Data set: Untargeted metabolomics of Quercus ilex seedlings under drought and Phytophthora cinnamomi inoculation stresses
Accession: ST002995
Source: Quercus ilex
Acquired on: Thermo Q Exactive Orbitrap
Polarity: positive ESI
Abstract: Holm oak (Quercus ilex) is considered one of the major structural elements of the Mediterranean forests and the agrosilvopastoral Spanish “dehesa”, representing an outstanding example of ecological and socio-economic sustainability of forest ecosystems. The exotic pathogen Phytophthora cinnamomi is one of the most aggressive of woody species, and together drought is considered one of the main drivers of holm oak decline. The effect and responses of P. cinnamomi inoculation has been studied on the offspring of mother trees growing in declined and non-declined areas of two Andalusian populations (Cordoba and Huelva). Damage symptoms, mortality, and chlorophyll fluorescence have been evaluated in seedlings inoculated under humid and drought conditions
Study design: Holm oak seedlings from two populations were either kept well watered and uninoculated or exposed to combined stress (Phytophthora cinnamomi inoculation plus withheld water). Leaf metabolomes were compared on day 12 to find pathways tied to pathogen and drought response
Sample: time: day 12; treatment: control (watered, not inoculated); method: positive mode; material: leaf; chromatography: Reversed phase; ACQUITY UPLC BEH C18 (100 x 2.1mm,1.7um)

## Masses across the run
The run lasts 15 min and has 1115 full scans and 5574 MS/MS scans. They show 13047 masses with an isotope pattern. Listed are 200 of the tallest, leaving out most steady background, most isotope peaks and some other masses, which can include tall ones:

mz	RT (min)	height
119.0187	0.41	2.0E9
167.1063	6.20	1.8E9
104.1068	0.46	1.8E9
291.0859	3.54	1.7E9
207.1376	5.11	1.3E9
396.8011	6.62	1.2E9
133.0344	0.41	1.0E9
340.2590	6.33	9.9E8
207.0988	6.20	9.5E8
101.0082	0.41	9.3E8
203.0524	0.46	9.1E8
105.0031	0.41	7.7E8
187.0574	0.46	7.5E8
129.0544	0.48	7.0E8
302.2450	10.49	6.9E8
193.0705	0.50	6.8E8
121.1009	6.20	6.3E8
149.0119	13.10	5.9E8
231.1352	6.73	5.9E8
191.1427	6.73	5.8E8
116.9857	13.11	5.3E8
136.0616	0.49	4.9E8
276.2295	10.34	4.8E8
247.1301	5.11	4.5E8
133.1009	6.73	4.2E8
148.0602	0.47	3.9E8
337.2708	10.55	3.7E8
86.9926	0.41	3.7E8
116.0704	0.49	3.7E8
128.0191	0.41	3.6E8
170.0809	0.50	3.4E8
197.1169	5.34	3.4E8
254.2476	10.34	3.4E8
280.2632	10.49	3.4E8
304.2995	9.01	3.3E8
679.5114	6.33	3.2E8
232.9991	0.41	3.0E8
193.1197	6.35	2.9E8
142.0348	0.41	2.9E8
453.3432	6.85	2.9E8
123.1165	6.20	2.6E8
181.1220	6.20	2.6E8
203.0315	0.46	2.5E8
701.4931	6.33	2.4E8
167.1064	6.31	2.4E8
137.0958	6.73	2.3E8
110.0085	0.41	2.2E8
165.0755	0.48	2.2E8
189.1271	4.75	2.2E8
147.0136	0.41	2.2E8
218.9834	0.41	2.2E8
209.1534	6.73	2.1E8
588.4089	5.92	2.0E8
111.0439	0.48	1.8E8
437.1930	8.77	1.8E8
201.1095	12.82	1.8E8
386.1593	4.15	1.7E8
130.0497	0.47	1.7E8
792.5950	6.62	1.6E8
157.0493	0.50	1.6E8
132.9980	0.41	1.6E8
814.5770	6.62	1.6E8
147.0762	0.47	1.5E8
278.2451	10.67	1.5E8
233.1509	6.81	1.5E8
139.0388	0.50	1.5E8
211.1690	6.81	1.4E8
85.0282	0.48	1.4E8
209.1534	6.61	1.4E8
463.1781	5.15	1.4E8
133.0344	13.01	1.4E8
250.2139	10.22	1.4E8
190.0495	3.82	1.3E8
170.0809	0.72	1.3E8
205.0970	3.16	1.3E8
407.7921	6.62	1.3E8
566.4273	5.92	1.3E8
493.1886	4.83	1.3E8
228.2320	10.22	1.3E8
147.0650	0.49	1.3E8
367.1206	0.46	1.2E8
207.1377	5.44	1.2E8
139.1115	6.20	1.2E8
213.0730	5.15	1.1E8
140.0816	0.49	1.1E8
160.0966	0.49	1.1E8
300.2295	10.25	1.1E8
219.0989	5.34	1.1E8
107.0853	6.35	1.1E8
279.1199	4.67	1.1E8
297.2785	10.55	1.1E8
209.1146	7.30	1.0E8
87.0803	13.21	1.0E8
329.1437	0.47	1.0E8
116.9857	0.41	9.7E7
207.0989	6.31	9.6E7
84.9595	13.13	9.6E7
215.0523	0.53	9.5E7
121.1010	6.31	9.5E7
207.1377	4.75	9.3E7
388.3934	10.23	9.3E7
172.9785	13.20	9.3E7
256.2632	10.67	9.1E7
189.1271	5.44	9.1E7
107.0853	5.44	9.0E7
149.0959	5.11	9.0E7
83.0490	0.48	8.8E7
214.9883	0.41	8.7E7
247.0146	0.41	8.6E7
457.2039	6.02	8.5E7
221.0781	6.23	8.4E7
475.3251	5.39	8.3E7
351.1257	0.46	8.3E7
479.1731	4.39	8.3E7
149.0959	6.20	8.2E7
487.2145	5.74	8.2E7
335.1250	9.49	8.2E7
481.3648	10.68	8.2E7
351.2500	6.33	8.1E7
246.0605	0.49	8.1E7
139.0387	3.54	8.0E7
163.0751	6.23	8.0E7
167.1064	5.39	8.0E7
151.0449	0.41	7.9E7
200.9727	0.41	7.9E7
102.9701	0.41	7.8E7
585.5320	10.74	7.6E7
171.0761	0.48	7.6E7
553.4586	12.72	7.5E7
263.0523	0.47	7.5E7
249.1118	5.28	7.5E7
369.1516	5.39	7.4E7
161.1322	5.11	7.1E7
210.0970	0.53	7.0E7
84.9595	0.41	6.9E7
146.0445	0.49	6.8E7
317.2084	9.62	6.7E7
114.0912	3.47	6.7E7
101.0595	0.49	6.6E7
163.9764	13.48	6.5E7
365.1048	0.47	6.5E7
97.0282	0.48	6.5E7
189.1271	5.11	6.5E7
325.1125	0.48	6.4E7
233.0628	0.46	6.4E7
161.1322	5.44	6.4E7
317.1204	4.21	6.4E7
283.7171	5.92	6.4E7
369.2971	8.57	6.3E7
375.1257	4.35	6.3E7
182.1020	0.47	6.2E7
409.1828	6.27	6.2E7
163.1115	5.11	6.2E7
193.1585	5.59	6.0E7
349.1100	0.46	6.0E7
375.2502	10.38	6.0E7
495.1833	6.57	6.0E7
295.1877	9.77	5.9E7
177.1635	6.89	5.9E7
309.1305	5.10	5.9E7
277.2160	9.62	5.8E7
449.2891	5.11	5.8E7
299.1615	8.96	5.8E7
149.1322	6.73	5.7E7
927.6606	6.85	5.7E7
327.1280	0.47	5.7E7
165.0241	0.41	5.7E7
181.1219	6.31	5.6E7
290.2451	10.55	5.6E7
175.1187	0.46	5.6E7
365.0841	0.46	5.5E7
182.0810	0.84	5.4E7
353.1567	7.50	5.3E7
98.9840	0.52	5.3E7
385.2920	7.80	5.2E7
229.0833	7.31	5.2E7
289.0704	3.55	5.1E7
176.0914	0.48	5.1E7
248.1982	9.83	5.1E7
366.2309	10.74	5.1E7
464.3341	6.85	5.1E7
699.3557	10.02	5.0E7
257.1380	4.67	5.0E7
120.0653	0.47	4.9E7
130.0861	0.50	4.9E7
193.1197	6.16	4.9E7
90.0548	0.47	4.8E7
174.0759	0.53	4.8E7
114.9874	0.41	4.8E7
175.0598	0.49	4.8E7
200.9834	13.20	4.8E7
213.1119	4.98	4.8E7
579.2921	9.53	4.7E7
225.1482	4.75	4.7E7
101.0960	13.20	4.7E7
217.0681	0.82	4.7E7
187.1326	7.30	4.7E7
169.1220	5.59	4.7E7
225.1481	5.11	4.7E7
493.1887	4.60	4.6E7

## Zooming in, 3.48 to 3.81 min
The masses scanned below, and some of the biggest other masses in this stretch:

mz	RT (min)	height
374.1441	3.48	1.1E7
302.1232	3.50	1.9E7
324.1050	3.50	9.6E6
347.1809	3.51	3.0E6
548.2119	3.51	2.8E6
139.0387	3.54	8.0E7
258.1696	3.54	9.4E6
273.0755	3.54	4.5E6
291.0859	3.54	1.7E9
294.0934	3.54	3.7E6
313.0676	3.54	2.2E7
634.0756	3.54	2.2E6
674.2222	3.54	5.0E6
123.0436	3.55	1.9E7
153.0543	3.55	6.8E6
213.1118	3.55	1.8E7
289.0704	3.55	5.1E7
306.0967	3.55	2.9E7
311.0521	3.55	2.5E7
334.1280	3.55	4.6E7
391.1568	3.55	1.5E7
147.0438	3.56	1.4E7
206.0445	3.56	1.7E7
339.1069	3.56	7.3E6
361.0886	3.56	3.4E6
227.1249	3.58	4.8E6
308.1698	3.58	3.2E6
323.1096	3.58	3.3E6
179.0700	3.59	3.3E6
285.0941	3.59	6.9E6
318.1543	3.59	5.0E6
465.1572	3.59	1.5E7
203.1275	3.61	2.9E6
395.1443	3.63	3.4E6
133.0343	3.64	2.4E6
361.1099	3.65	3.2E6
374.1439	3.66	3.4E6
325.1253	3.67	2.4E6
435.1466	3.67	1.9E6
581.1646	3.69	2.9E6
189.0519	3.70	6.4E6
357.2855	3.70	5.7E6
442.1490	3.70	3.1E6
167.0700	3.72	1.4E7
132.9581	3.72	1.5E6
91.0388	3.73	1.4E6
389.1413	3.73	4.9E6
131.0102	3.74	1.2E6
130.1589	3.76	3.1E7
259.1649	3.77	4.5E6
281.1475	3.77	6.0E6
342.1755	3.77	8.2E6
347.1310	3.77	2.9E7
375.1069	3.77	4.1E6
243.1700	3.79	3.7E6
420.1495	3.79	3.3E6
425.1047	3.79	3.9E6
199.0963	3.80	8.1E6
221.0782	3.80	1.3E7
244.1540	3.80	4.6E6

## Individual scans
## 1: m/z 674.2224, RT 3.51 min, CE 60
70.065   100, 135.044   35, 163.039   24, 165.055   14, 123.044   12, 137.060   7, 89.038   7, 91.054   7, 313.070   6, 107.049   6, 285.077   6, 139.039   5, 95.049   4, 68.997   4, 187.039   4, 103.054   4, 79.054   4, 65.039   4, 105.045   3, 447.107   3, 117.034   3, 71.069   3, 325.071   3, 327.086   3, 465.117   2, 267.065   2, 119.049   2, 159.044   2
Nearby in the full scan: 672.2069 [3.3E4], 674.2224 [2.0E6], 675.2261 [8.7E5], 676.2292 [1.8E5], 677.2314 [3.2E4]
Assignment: Tentative formulas, best first: C36H36NO12+, score 0.72. Under C36H36NO12+: peaks explained: 313.070 C17H13O6+, 187.039 C11H7O3+, 165.055 C9H9O3+, 163.039 C9H7O3+, 139.039 C7H7O3+, 137.060 C8H9O2+, 135.044 C8H7O2+, 123.044 C7H7O2+, 107.049 C7H7O+, 95.049 C6H7O+, 91.054 C7H7+, 89.038 C7H5+, 70.065 C4H8N+, 68.997 C3HO2+. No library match.

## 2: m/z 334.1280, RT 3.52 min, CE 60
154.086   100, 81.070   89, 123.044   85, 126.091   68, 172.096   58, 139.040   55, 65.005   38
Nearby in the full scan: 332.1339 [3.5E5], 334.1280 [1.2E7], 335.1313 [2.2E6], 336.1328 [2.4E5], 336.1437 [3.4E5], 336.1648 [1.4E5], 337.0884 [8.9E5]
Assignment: Best ion formula, uncertain: C17H20NO6+. (p = 0.86).
Peak formulas, by exact mass: 172.096 = C8H14NO3+ loss of C9H6O3 | 154.086 = C8H12NO2+ loss of C9H8O4 | 139.040 = C7H7O3+ loss of C10H13NO3 | 126.091 = C7H12NO+ | 123.044 = C7H7O2+ | 81.070 = C6H9+

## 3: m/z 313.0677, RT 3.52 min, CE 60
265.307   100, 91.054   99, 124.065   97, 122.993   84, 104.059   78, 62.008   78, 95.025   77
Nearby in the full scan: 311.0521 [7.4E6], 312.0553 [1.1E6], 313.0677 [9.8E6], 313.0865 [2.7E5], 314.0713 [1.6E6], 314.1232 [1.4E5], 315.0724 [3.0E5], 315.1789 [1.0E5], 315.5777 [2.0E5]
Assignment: Composition C15H14NaO6+; not identified further. Another ion of the same compound would help confirm this.

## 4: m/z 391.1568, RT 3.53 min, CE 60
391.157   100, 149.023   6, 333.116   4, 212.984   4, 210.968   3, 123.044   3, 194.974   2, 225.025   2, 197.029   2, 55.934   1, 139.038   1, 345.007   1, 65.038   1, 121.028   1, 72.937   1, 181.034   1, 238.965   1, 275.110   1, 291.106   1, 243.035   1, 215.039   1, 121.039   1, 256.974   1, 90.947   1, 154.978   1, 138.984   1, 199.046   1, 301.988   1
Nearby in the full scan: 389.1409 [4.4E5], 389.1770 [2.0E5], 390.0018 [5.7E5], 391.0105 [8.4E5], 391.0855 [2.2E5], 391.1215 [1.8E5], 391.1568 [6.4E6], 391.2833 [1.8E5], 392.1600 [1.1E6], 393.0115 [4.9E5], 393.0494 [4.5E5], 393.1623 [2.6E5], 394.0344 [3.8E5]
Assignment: Small ions: 139.038 C7H7O3+, 123.044 C7H7O2+, 121.039 C6H5N2O+, 65.038 C5H5+. No formula scored well. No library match.

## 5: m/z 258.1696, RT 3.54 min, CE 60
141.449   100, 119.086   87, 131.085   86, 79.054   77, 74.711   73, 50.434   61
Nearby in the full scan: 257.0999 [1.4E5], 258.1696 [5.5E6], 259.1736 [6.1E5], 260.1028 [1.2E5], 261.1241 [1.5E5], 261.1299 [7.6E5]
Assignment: Composition C13H24NO4+; not identified further. (p = 0.96).
Peak formulas, by exact mass: 131.085 = C10H11+ | 119.086 = C9H11+ | 79.054 = C6H7+ loss of C7H17NO4

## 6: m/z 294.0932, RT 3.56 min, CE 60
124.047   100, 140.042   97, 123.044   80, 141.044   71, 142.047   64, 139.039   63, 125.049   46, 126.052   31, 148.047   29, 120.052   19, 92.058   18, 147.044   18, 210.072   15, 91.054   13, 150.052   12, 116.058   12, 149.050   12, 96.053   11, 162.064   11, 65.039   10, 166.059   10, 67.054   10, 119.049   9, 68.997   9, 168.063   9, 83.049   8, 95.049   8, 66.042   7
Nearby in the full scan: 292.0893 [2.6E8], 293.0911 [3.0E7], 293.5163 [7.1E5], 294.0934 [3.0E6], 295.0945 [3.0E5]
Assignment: Small ions: 139.039 C7H7O3+, 123.044 C7H7O2+, 95.049 C6H7O+, 91.054 C7H7+, 83.049 C5H7O+, 67.054 C5H7+, 65.039 C5H5+. No formula scored well. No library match.

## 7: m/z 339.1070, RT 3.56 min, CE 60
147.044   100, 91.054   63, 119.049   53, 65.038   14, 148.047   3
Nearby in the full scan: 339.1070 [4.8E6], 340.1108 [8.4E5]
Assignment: Tentatively 4-P-Coumaroylquinic acid, O=C(C=Cc1ccc(O)cc1)OC1C(O)CC(O)(C(=O)O)CC1O or a related isomer (C16H18O8, [M+H]+). (p = 0.56).
Peak formulas, by exact mass: 147.044 = C9H7O2+ loss of C7H12O6 | 119.049 = C8H7O+ | 91.054 = C7H7+ | 65.038 = C5H5+

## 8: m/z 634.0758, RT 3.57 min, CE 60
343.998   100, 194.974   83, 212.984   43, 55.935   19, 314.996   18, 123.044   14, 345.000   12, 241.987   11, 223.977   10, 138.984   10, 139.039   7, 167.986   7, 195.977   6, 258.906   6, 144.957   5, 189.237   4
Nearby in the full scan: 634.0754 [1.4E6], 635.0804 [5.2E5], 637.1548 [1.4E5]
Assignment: Reads as inorganic or metal-containing ion. (p = 0.65)

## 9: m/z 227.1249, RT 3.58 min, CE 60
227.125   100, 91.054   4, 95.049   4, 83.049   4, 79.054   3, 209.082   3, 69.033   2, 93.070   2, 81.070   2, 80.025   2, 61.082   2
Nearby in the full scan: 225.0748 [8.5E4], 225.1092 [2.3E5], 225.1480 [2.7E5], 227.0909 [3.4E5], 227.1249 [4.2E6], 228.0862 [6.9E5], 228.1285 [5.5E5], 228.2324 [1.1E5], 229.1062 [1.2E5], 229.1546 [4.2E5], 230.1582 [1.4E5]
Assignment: C10H20NaO4+; most likely C10H20O4 as [M+Na]+. No structure assigned. A better scan would help confirm this. (p = 0.72).
Peak formulas, by exact mass: 227.125 = C10H20NaO4+ (precursor) | 95.049 = C6H7O+ | 93.070 = C7H9+ | 91.054 = C7H7+ | 83.049 = C5H7O+ | 81.070 = C6H9+ | 80.025 = C5H4O+• | 79.054 = C6H7+ | 69.033 = C4H5O+

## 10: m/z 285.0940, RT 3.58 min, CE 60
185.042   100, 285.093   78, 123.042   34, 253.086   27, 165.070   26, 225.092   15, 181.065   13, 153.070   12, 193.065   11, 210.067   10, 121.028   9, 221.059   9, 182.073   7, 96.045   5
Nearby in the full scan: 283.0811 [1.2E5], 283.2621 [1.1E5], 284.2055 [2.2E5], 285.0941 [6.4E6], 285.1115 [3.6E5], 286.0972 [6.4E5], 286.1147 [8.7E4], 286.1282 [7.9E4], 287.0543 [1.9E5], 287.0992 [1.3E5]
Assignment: Neutral losses: C6H10O5 to 123.042. Small ions: 153.070 C12H9+. Tentative formulas, best first: C11H18NaO7+, score 0.13. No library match.

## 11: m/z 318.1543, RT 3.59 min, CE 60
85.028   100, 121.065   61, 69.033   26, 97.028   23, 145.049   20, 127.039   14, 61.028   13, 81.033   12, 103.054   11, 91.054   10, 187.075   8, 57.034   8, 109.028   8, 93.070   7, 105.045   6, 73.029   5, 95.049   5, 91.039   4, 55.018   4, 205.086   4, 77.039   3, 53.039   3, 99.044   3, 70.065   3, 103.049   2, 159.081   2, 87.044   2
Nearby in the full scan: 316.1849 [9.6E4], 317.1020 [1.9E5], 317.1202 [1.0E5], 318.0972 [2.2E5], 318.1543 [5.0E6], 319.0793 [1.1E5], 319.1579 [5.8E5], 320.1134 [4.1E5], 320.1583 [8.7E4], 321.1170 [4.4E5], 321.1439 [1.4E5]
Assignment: [M+NH4]+, C14H20O7, O1C(CO)C(O)C(O)C(O)C1OCCc1ccc(O)cc1, Salidroside [level 2] Alternative with the same formula: 2-[4-(2-hydroxyethyl)phenoxy]-6-(hydroxymethyl)oxane-3,4,5-triol (OCCc1ccc(OC2OC(CO)C(O)C(O)C2O)cc1). Class: Organooxygen compounds.
Peak formulas, by exact mass: 205.086 = C12H13O3+ | 187.075 = C12H11O2+ | 159.081 = C11H11O+ | 145.049 = C6H9O4+ loss of C8H15NO3 | 127.039 = C6H7O3+ loss of C8H17NO4 | 121.065 = C8H9O+ loss of C6H15NO6 | 109.028 = C6H5O2+ | 99.044 = C5H7O2+ | 97.028 = C5H5O2+ | 93.070 = C7H9+ | 91.039 = C3H7O3+ | 87.044 = C4H7O2+ | 85.028 = C4H5O2+ | 81.033 = C5H5O+ | 73.029 = C3H5O2+ | 69.033 = C4H5O+ | 61.028 = C2H5O2+ | 57.034 = C3H5O+ | 55.018 = C3H3O+ | 53.039 = C4H5+

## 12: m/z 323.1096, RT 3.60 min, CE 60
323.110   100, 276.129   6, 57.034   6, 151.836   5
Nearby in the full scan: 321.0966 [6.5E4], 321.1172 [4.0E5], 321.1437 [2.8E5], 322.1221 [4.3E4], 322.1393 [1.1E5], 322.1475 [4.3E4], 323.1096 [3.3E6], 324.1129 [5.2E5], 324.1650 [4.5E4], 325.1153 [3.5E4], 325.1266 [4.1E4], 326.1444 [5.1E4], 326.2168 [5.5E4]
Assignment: Appears at about the same time as scan 11, and the two masses fit one molecule, C14H20O7, as [M+NH4]+ there and [M+Na]+ here. The ion is then C14H20NaO7+.

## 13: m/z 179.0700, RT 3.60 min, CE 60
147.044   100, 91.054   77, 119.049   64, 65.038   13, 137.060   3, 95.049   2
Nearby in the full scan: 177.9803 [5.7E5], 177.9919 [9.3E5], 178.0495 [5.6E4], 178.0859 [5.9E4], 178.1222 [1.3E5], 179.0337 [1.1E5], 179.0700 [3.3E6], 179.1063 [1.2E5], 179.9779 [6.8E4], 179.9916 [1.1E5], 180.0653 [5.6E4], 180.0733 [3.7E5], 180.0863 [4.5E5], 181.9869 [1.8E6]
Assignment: Tentatively Methyl 4-hydroxycinnamate, COC(=O)C=Cc1ccc(O)cc1 or a related isomer (C10H10O3, [M+H]+). (p = 0.66).
Peak formulas, by exact mass: 147.044 = C9H7O2+ loss of CH4O | 119.049 = C8H7O+ loss of C2H4O2 | 91.054 = C7H7+ loss of C3H4O3 | 65.038 = C5H5+ loss of C5H6O3
Ranked candidates for C10H10O3 [M+H]+: Methyl 4-hydroxycinnamate, COC(=O)C=Cc1ccc(O)cc1 34% | none of these 66%

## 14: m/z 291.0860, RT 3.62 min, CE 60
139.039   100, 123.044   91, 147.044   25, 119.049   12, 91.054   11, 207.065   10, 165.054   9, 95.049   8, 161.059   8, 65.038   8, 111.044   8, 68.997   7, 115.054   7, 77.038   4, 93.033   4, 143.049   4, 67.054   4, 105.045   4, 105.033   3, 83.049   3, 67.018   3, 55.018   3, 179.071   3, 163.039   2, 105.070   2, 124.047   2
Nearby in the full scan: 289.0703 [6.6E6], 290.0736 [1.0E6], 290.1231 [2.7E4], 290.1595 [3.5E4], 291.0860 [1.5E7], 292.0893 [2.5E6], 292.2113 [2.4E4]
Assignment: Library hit: epicatechin; C15H14O6; [M+H]+; Oc1cc(O)c2c(c1)OC(c1ccc(O)c(O)c1)C(O)C2. Ambiguous: 3`,4,4`,5,7-Pentahydroxyflavan (Oc1cc(O)c2c(c1)OC(c1ccc(O)c(O)c1)CC2O) fits too. (Flavonoids).
Peak formulas, by exact mass: 179.071 = C10H11O3+ loss of C5H4O3 | 165.054 = C9H9O3+ loss of C6H6O3 | 163.039 = C9H7O3+ loss of C6H8O3 | 161.059 = C10H9O2+ loss of C5H6O4 | 147.044 = C9H7O2+ loss of C6H8O4 | 143.049 = C10H7O+ loss of C5H8O5 | 139.039 = C7H7O3+ loss of C8H8O3 | 123.044 = C7H7O2+ loss of C8H8O4 | 119.049 = C8H7O+ loss of C7H8O5 | 115.054 = C9H7+ loss of C6H8O6 | 111.044 = C6H7O2+ loss of C9H8O4 | 105.070 = C8H9+ loss of C7H6O6 | 105.033 = C7H5O+ loss of C8H10O5 | 95.049 = C6H7O+ loss of C9H8O5 | 93.033 = C6H5O+ loss of C9H10O5 | 91.054 = C7H7+ | 83.049 = C5H7O+ | 77.038 = C6H5+ | 68.997 = C3HO2+ | 67.054 = C5H7+ | 67.018 = C4H3O+ | 65.038 = C5H5+ | 55.018 = C3H3O+

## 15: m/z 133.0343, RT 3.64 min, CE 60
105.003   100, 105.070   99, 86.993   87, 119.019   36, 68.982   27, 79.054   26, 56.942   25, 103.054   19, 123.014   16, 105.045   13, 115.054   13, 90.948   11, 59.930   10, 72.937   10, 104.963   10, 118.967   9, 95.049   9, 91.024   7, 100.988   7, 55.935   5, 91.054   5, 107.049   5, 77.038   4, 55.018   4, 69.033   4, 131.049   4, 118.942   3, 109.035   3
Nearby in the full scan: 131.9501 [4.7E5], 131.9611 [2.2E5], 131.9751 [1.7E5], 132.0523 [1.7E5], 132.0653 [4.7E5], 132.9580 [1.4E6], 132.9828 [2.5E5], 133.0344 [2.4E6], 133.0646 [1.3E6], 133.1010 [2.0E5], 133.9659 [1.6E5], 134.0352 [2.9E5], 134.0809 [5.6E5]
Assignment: Probably not a sample metabolite as such: magnesium adduct ion, MgC3H9O4+. (p = 0.97) The spectrum may be mixed.

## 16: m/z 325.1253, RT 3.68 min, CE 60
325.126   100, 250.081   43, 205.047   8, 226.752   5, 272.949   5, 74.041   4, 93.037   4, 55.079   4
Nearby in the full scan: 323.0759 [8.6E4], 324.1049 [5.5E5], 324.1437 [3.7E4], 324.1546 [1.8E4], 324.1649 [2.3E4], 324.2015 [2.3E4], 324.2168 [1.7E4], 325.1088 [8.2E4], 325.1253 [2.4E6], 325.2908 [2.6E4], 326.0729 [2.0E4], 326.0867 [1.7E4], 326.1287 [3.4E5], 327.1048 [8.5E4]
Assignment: Best ion formula, uncertain: C14H22NaO7+. (p = 0.71).
Peak formulas, by exact mass: 325.126 = C14H22NaO7+ (precursor) | 250.081 = C11H15NaO5+• | 205.047 = C9H10NaO4+ loss of C5H12O3

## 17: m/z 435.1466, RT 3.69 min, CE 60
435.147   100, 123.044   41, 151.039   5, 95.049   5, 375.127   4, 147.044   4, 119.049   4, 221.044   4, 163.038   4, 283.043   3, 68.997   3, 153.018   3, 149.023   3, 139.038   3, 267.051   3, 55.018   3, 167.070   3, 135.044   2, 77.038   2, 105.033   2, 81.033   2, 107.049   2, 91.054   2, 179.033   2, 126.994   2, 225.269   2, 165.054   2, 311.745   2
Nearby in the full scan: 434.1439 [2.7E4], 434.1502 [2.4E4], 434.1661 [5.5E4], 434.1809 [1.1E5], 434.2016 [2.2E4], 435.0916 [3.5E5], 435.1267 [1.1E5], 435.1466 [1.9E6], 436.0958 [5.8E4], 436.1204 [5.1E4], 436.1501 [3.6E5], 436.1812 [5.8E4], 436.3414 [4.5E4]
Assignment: Best ion formula, uncertain: C16H28NaO12+. A better scan would help confirm this. (p = 0.69).
Peak formulas, by exact mass: 435.147 = C16H28NaO12+ (precursor) | 375.127 = C14H24NaO10+ loss of C2H4O2 | 221.044 = C11H9O5+ | 179.033 = C9H7O4+ | 167.070 = C9H11O3+ | 165.054 = C9H9O3+ | 163.038 = C9H7O3+ | 153.018 = C7H5O4+ | 151.039 = C8H7O3+ | 149.023 = C8H5O3+ | 147.044 = C9H7O2+ | 139.038 = C7H7O3+ | 135.044 = C8H7O2+ | 123.044 = C7H7O2+ | 119.049 = C8H7O+ | 107.049 = C7H7O+ | 105.033 = C7H5O+ | 95.049 = C6H7O+ | 91.054 = C7H7+ | 81.033 = C5H5O+ | 77.038 = C6H5+ | 68.997 = C3HO2+ | 55.018 = C3H3O+

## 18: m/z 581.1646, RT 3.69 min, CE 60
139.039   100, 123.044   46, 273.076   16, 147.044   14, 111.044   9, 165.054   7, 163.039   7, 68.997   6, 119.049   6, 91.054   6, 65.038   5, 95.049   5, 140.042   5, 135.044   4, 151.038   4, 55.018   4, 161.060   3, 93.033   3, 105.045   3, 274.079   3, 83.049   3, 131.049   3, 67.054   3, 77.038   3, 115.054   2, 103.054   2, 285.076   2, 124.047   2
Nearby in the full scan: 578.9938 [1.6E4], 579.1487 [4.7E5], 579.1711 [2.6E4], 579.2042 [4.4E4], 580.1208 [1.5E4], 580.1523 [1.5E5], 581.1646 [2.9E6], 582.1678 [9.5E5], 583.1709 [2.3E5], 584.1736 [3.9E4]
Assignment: Composition C30H29O12+; not identified further. (p = 0.99). Likely class: Flavonoids.
Peak formulas, by exact mass: 273.076 = C15H13O5+ | 165.054 = C9H9O3+ | 163.039 = C9H7O3+ | 147.044 = C9H7O2+ | 139.039 = C7H7O3+ | 123.044 = C7H7O2+ | 119.049 = C8H7O+ | 111.044 = C6H7O2+ | 95.049 = C6H7O+ | 91.054 = C7H7+ | 68.997 = C3HO2+ | 65.038 = C5H5+

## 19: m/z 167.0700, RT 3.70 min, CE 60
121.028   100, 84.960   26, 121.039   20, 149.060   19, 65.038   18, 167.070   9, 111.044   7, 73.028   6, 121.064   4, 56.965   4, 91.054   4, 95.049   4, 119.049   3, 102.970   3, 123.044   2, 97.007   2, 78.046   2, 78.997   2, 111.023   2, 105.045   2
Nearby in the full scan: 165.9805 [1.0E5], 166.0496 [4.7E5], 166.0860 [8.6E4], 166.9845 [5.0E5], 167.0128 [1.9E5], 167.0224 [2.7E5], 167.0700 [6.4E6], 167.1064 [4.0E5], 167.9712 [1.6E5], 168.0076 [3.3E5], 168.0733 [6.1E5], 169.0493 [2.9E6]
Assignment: Tentatively 3-hydroxy-1-(4-hydroxyphenyl)propan-1-one, O=C(CCO)c1ccc(O)cc1 (C9H10O3, [M+H]+). (p = 0.56).
Peak formulas, by exact mass: 167.070 = C9H11O3+ (precursor) | 149.060 = C9H9O2+ loss of H2O | 121.064 = C8H9O+ loss of CH2O2 | 121.028 = C7H5O2+ loss of C2H6O | 111.044 = C6H7O2+ loss of C3H4O | 73.028 = C3H5O2+ loss of C6H6O | 65.038 = C5H5+ loss of C4H6O3
Ranked candidates for C9H10O3 [M+H]+: 3-hydroxy-1-(4-hydroxyphenyl)propan-1-one, O=C(CCO)c1ccc(O)cc1 56% | none of these 44%

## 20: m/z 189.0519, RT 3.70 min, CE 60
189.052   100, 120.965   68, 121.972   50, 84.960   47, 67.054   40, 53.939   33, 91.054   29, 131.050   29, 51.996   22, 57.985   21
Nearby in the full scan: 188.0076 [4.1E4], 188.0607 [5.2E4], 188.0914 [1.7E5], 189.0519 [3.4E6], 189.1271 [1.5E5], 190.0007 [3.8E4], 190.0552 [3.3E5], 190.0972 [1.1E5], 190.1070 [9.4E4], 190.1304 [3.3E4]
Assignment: Appears at about the same time as scan 19, and together they fit one molecule, C9H10O3, as [M+H]+ there and [M+Na]+ here. So this ion is probably C9H10NaO3+.

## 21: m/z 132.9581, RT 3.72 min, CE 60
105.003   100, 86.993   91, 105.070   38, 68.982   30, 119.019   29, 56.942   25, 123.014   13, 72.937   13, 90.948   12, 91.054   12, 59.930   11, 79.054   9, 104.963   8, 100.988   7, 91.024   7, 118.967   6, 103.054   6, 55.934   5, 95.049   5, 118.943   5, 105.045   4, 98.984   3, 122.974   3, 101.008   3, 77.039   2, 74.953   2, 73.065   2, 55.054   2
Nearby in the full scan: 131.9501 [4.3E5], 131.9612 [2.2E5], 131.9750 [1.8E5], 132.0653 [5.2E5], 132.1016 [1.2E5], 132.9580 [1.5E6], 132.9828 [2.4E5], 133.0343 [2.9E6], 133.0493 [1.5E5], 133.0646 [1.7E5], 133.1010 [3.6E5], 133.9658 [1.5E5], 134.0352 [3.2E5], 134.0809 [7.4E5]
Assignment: Reads as inorganic or metal-containing ion. A better scan would help confirm this. (p = 0.78) The spectrum may be mixed.

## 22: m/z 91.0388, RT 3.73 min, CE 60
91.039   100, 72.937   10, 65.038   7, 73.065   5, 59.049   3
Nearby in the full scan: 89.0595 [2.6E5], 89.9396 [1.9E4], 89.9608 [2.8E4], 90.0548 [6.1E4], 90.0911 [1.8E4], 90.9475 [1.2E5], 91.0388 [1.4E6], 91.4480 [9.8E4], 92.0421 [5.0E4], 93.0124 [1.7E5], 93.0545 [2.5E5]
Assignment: C3H7O3+; most likely C3H6O3 as [M+H]+. No structure assigned.

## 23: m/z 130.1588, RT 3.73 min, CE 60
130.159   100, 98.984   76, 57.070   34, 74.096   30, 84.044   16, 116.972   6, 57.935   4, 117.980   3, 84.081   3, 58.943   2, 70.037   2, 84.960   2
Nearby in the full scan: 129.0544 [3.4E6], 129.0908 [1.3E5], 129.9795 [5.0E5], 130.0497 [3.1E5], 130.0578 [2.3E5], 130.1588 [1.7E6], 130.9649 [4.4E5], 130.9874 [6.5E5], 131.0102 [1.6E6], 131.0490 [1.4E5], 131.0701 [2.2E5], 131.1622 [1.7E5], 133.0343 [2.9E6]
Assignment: Composition C8H20N+; not identified further.

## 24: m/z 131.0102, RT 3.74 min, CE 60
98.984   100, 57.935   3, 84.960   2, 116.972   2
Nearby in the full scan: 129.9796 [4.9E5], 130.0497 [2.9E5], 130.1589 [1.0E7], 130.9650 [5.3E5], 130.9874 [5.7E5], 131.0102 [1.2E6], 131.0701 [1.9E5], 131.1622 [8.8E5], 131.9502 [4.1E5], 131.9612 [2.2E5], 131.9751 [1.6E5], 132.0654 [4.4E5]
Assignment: Reads as inorganic or metal-containing ion. (p = 0.80) The spectrum may be mixed.

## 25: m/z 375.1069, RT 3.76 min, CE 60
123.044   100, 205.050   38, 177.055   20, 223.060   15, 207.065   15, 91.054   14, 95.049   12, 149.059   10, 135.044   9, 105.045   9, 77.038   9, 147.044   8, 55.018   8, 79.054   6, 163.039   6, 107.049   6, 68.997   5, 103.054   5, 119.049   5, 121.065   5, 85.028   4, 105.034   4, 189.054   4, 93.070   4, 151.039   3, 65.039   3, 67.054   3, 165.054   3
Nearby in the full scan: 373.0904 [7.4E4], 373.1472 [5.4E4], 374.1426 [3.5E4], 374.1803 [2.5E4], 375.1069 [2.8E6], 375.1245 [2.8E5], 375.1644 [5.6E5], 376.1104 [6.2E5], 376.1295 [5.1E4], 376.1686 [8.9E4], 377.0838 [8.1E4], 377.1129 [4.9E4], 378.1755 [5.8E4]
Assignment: C19H19O8+; most likely C19H18O8 as [M+H]+. No structure assigned. (p = 0.82). Likely class: Flavonoids.
Peak formulas, by exact mass: 223.060 = C11H11O5+ loss of C8H8O3 | 207.065 = C11H11O4+ loss of C8H8O4 | 205.050 = C11H9O4+ loss of C8H10O4 | 189.054 = C11H9O3+ loss of C8H10O5 | 177.055 = C10H9O3+ loss of C9H10O5 | 163.039 = C9H7O3+ | 149.059 = C9H9O2+ | 147.044 = C9H7O2+ | 135.044 = C8H7O2+ | 123.044 = C7H7O2+ | 121.065 = C8H9O+ | 119.049 = C8H7O+ | 107.049 = C7H7O+ | 105.034 = C7H5O+ | 103.054 = C8H7+ | 95.049 = C6H7O+ | 91.054 = C7H7+ | 85.028 = C4H5O2+ | 79.054 = C6H7+ | 77.038 = C6H5+ | 68.997 = C3HO2+ | 55.018 = C3H3O+

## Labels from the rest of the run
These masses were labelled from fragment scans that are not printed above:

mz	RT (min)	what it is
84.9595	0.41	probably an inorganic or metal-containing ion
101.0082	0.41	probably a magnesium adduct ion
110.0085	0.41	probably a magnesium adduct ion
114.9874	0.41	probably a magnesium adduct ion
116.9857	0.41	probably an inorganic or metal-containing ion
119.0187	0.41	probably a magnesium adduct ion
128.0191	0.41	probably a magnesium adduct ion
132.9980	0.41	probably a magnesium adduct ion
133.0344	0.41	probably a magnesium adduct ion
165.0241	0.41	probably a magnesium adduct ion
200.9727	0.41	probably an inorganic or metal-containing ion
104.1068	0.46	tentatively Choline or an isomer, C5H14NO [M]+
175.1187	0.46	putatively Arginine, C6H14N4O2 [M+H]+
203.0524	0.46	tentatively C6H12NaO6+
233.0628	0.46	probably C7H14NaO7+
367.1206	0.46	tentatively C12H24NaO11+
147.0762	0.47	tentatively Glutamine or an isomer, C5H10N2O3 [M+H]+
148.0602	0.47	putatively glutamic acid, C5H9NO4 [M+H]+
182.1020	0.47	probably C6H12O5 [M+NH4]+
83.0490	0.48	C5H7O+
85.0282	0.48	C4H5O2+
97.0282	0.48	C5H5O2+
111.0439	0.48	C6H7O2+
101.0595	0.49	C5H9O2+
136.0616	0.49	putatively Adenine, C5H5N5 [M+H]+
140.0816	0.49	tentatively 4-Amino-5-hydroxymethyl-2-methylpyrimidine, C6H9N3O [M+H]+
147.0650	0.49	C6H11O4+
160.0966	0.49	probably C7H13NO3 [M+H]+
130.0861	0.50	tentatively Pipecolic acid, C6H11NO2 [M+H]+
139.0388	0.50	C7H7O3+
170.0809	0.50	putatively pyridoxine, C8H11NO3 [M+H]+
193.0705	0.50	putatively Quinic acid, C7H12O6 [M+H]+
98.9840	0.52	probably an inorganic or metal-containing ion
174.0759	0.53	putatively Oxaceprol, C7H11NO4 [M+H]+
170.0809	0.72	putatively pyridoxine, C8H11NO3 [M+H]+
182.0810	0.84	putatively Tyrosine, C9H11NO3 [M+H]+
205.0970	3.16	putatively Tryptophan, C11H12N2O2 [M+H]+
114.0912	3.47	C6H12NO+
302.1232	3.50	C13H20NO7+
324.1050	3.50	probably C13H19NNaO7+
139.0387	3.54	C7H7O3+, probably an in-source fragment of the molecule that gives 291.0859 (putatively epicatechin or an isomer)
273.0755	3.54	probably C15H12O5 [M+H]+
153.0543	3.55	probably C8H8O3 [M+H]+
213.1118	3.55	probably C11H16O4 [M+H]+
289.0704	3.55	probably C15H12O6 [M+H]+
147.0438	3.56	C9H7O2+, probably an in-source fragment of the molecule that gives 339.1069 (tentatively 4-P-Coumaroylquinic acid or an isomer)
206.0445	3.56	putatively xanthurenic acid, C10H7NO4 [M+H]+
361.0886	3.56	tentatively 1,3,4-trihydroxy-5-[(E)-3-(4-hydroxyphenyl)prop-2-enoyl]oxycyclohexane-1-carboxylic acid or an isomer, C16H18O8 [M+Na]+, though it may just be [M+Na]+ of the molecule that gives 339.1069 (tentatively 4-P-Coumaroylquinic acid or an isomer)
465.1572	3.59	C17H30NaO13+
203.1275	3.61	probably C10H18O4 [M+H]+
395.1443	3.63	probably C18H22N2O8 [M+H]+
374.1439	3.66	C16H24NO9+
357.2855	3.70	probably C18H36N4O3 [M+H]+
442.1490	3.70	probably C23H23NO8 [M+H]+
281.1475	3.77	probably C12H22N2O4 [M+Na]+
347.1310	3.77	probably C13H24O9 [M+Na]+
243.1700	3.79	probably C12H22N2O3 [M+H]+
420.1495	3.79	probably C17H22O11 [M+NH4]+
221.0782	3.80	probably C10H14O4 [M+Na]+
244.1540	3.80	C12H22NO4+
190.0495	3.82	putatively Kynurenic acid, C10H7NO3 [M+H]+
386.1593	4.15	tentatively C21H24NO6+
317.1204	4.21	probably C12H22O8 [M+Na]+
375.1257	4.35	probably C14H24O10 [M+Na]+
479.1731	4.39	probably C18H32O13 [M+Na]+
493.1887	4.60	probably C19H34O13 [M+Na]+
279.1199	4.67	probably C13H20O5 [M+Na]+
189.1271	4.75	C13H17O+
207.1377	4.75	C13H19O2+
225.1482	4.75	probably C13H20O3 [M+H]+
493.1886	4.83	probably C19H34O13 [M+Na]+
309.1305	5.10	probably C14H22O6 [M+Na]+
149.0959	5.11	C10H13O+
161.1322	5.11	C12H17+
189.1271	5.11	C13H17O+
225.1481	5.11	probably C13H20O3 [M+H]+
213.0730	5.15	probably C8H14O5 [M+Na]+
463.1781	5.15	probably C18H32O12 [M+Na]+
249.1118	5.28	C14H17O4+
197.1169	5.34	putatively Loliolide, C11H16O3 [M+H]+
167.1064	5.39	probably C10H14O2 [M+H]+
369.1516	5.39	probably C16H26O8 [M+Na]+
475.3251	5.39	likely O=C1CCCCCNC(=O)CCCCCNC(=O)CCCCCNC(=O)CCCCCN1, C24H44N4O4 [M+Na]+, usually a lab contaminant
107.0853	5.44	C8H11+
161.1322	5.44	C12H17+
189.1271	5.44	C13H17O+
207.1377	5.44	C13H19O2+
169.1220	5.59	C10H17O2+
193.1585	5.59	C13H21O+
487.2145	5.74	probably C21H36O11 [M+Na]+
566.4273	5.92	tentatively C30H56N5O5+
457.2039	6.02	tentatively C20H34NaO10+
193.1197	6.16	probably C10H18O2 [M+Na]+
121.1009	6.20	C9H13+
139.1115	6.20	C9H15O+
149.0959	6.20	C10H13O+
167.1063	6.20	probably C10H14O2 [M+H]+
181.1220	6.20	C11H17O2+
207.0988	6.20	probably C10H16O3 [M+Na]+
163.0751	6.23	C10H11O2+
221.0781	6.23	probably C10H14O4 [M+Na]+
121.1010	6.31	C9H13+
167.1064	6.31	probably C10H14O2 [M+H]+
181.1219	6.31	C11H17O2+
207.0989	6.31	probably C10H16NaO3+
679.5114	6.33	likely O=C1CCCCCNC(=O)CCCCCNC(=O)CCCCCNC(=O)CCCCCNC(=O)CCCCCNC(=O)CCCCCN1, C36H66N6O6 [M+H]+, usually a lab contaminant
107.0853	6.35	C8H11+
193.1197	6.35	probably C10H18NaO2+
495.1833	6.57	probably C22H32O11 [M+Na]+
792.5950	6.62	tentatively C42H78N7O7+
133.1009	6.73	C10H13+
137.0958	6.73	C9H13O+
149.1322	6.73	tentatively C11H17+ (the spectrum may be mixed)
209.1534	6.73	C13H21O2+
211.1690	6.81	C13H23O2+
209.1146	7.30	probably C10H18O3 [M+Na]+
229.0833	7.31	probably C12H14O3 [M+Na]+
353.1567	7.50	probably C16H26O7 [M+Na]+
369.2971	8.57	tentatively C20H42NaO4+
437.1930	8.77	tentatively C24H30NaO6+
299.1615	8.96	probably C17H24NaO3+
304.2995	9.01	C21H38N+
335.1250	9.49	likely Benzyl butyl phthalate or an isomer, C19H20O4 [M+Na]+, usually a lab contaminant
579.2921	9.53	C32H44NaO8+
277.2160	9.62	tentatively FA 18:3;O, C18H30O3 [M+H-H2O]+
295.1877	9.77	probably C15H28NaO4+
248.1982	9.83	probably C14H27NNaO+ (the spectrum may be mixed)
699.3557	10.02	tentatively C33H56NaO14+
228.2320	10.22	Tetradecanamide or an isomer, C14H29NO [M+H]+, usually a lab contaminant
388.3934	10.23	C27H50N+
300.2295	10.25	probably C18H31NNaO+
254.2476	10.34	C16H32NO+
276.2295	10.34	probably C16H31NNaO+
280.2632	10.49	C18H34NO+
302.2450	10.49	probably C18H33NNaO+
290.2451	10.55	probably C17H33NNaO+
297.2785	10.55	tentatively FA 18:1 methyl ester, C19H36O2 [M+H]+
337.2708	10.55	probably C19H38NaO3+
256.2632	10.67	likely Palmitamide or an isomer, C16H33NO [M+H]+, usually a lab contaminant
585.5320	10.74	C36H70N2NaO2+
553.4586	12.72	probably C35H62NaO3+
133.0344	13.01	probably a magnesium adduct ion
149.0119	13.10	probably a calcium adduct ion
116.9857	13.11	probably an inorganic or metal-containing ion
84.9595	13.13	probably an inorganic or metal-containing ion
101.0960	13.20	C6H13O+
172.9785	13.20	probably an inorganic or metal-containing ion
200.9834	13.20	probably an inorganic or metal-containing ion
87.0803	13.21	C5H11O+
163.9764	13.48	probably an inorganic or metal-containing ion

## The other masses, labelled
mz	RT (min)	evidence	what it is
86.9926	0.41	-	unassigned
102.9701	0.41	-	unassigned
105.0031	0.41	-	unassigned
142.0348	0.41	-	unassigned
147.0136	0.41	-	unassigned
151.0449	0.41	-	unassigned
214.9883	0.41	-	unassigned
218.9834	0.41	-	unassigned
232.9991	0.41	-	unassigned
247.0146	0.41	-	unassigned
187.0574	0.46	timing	probably [M+Na]+ of the molecule that gives 182.1020 (C6H12O5)
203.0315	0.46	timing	probably [M+K]+ of the molecule that gives 182.1020 (C6H12O5)
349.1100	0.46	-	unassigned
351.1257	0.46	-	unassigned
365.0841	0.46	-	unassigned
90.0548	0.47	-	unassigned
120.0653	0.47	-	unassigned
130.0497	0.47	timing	probably [M+H-H2O]+ of the molecule that gives 148.0602 (putatively glutamic acid)
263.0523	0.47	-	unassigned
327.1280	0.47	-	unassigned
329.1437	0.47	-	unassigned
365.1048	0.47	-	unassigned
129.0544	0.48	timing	probably [M+H-2H2O]+ of the molecule that gives 182.1020 (C6H12O5)
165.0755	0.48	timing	probably [M+H]+ of the molecule that gives 182.1020 (C6H12O5)
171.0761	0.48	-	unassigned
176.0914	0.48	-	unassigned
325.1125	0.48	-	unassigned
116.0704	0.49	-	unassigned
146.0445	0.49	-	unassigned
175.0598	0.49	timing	probably [M+H-H2O]+ of the molecule that gives 193.0705 (putatively Quinic acid)
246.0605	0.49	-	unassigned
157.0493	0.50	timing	probably [M+H-2H2O]+ of the molecule that gives 193.0705 (putatively Quinic acid)
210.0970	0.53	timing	probably [M+NH4]+ of the molecule that gives 193.0705 (putatively Quinic acid)
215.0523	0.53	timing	probably [M+Na]+ of the molecule that gives 193.0705 (putatively Quinic acid)
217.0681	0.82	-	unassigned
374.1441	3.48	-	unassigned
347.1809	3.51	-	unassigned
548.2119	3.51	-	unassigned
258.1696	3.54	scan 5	C13H24NO4+
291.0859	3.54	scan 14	putatively epicatechin or an isomer, C15H14O6 [M+H]+
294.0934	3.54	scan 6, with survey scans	probably an isotope peak of 291.0859
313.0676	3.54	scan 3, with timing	probably [M+Na]+ of the molecule that gives 291.0859 (putatively epicatechin or an isomer)
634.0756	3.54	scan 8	probably an inorganic or metal-containing ion
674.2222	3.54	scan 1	unassigned
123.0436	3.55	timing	probably an in-source fragment of the molecule that gives 291.0859 (putatively epicatechin or an isomer)
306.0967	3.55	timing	probably [M+NH4]+ of the molecule that gives 289.0704 (C15H12O6)
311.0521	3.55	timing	probably [M+Na]+ of the molecule that gives 289.0704 (C15H12O6)
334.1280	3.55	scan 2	tentatively C17H20NO6+
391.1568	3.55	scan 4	unassigned
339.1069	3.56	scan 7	tentatively 4-P-Coumaroylquinic acid or an isomer, C16H18O8 [M+H]+
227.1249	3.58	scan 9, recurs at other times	probably C10H20O4 [M+Na]+ (perhaps background, or a peak's tail)
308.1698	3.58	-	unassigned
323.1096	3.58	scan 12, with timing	probably [M+Na]+ of the molecule that gives 318.1543 (putatively Salidroside or an isomer)
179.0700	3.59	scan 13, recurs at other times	tentatively Methyl 4-hydroxycinnamate or an isomer, C10H10O3 [M+H]+ (perhaps background, or a peak's tail)
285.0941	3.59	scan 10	unassigned
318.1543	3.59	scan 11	putatively Salidroside or an isomer, C14H20O7 [M+NH4]+
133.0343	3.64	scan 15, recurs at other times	probably a magnesium adduct ion (perhaps background, or a peak's tail)
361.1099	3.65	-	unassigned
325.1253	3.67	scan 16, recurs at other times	tentatively C14H22NaO7+ (perhaps background, or a peak's tail)
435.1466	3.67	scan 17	tentatively C16H28NaO12+
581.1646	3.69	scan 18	C30H29O12+
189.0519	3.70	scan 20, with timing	probably [M+Na]+ of the molecule that gives 167.0700 (tentatively 3-hydroxy-1-(4-hydroxyphenyl)propan-1-one)
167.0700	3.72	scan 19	tentatively 3-hydroxy-1-(4-hydroxyphenyl)propan-1-one, C9H10O3 [M+H]+
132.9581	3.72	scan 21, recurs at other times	probably an inorganic or metal-containing ion (perhaps background, or a peak's tail)
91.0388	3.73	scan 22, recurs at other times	probably C3H6O3 [M+H]+ (perhaps background, or a peak's tail)
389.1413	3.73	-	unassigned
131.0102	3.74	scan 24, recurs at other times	probably an inorganic or metal-containing ion (perhaps background, or a peak's tail)
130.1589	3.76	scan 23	probably C8H20N+
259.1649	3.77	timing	probably [M+H]+ of the molecule that gives 281.1475 (C12H22N2O4)
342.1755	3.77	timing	probably [M+NH4]+ of the molecule that gives 347.1310 (C13H24O9)
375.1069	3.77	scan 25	probably C19H18O8 [M+H]+
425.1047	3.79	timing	probably [M+Na]+ of the molecule that gives 420.1495 (C17H22O11)
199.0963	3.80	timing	probably [M+H]+ of the molecule that gives 221.0782 (C10H14O4)
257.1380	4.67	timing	probably [M+H]+ of the molecule that gives 279.1199 (C13H20O5)
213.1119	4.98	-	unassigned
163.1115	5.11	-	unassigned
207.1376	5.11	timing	probably [M+H-H2O]+ of the molecule that gives 225.1481 (C13H20O3)
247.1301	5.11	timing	probably [M+Na]+ of the molecule that gives 225.1481 (C13H20O3)
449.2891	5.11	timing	probably [2M+H]+ of the molecule that gives 225.1481 (C13H20O3)
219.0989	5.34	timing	probably [M+Na]+ of the molecule that gives 197.1169 (putatively Loliolide)
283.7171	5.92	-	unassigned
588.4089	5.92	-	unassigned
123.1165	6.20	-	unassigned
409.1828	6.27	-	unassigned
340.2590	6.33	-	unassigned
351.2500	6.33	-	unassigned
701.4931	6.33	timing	probably [M+Na]+ of the molecule that gives 679.5114 (C36H66N6O6), usually a lab contaminant
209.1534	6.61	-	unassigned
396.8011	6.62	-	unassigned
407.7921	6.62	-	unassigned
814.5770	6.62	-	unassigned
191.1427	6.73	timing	probably [M+H-H2O]+ of the molecule that gives 209.1534 (C13H20O2)
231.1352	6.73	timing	probably [M+Na]+ of the molecule that gives 209.1534 (C13H20O2)
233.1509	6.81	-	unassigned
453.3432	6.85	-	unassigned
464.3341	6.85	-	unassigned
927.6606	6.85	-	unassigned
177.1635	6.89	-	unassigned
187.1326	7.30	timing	probably [M+H]+ of the molecule that gives 209.1146 (C10H18O3)
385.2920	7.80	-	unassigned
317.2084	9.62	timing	probably [M+Na]+ of the molecule that gives 277.2160 (tentatively FA 18:3;O)
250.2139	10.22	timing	probably [M+Na]+ of the molecule that gives 228.2320 (Tetradecanamide or an isomer), usually a lab contaminant
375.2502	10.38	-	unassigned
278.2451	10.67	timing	probably [M+Na]+ of the molecule that gives 256.2632 (likely Palmitamide or an isomer), usually a lab contaminant
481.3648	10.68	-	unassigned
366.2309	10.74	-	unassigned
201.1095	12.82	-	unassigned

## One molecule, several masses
- At 0.47 min, 2 masses probably come from one molecule, putatively glutamic acid (C5H9NO4): 148.0602 [M+H]+ and 130.0497 [M+H-H2O]+.
- At 0.47 min, 5 masses probably come from one molecule, C6H12O5: 182.1020 [M+NH4]+, 165.0755 [M+H]+, 187.0574 [M+Na]+, 203.0315 [M+K]+ and 129.0544 [M+H-2H2O]+.
- At 0.50 min, 5 masses probably come from one molecule, putatively Quinic acid (C7H12O6): 193.0705 [M+H]+, 215.0523 [M+Na]+, 210.0970 [M+NH4]+, 175.0598 [M+H-H2O]+ and 157.0493 [M+H-2H2O]+.
- At 3.54 min, 4 masses probably come from one molecule, putatively epicatechin or an isomer (C15H14O6): 291.0859 [M+H]+, 313.0676 [M+Na]+, 123.0436 fragment and 139.0387 fragment.
- At 3.55 min, 3 masses probably come from one molecule, C15H12O6: 289.0704 [M+H]+, 311.0521 [M+Na]+ and 306.0967 [M+NH4]+.
- At 3.56 min, 2 masses probably come from one molecule, tentatively 4-P-Coumaroylquinic acid or an isomer (C16H18O8): 339.1069 [M+H]+ and 147.0438 fragment.
- At 3.59 min, 2 masses probably come from one molecule, putatively Salidroside or an isomer (C14H20O7): 318.1543 [M+NH4]+ and 323.1096 [M+Na]+.
- At 3.72 min, 2 masses probably come from one molecule, tentatively 3-hydroxy-1-(4-hydroxyphenyl)propan-1-one (C9H10O3): 167.0700 [M+H]+ and 189.0519 [M+Na]+.
- At 3.77 min, 2 masses probably come from one molecule, C13H24O9: 347.1310 [M+Na]+ and 342.1755 [M+NH4]+.
- At 3.77 min, 2 masses probably come from one molecule, C12H22N2O4: 281.1475 [M+Na]+ and 259.1649 [M+H]+.
- At 3.79 min, 2 masses probably come from one molecule, C17H22O11: 420.1495 [M+NH4]+ and 425.1047 [M+Na]+.
- At 3.80 min, 2 masses probably come from one molecule, C10H14O4: 221.0782 [M+Na]+ and 199.0963 [M+H]+.
- At 4.67 min, 2 masses probably come from one molecule, C13H20O5: 279.1199 [M+Na]+ and 257.1380 [M+H]+.
- At 5.11 min, 4 masses probably come from one molecule, C13H20O3: 225.1481 [M+H]+, 247.1301 [M+Na]+, 207.1376 [M+H-H2O]+ and 449.2891 [2M+H]+.
- At 5.34 min, 2 masses probably come from one molecule, putatively Loliolide (C11H16O3): 197.1169 [M+H]+ and 219.0989 [M+Na]+.
- At 6.33 min, 2 masses probably come from one molecule, likely O=C1CCCCCNC(=O)CCCCCNC(=O)CCCCCNC(=O)CCCCCNC(=O)CCCCCNC(=O)CCCCCN1 (C36H66N6O6), usually a lab contaminant: 679.5114 [M+H]+ and 701.4931 [M+Na]+.
- At 6.73 min, 3 masses probably come from one molecule, C13H20O2: 209.1534 [M+H]+, 231.1352 [M+Na]+ and 191.1427 [M+H-H2O]+.
- At 7.30 min, 2 masses probably come from one molecule, C10H18O3: 209.1146 [M+Na]+ and 187.1326 [M+H]+.
- At 9.62 min, 2 masses probably come from one molecule, tentatively FA 18:3;O (C18H30O3): 277.2160 [M+H-H2O]+ and 317.2084 [M+Na]+.
- At 10.22 min, 2 masses probably come from one molecule, Tetradecanamide or an isomer (C14H29NO), usually a lab contaminant: 228.2320 [M+H]+ and 250.2139 [M+Na]+.
- At 10.67 min, 2 masses probably come from one molecule, likely Palmitamide or an isomer (C16H33NO), usually a lab contaminant: 256.2632 [M+H]+ and 278.2451 [M+Na]+.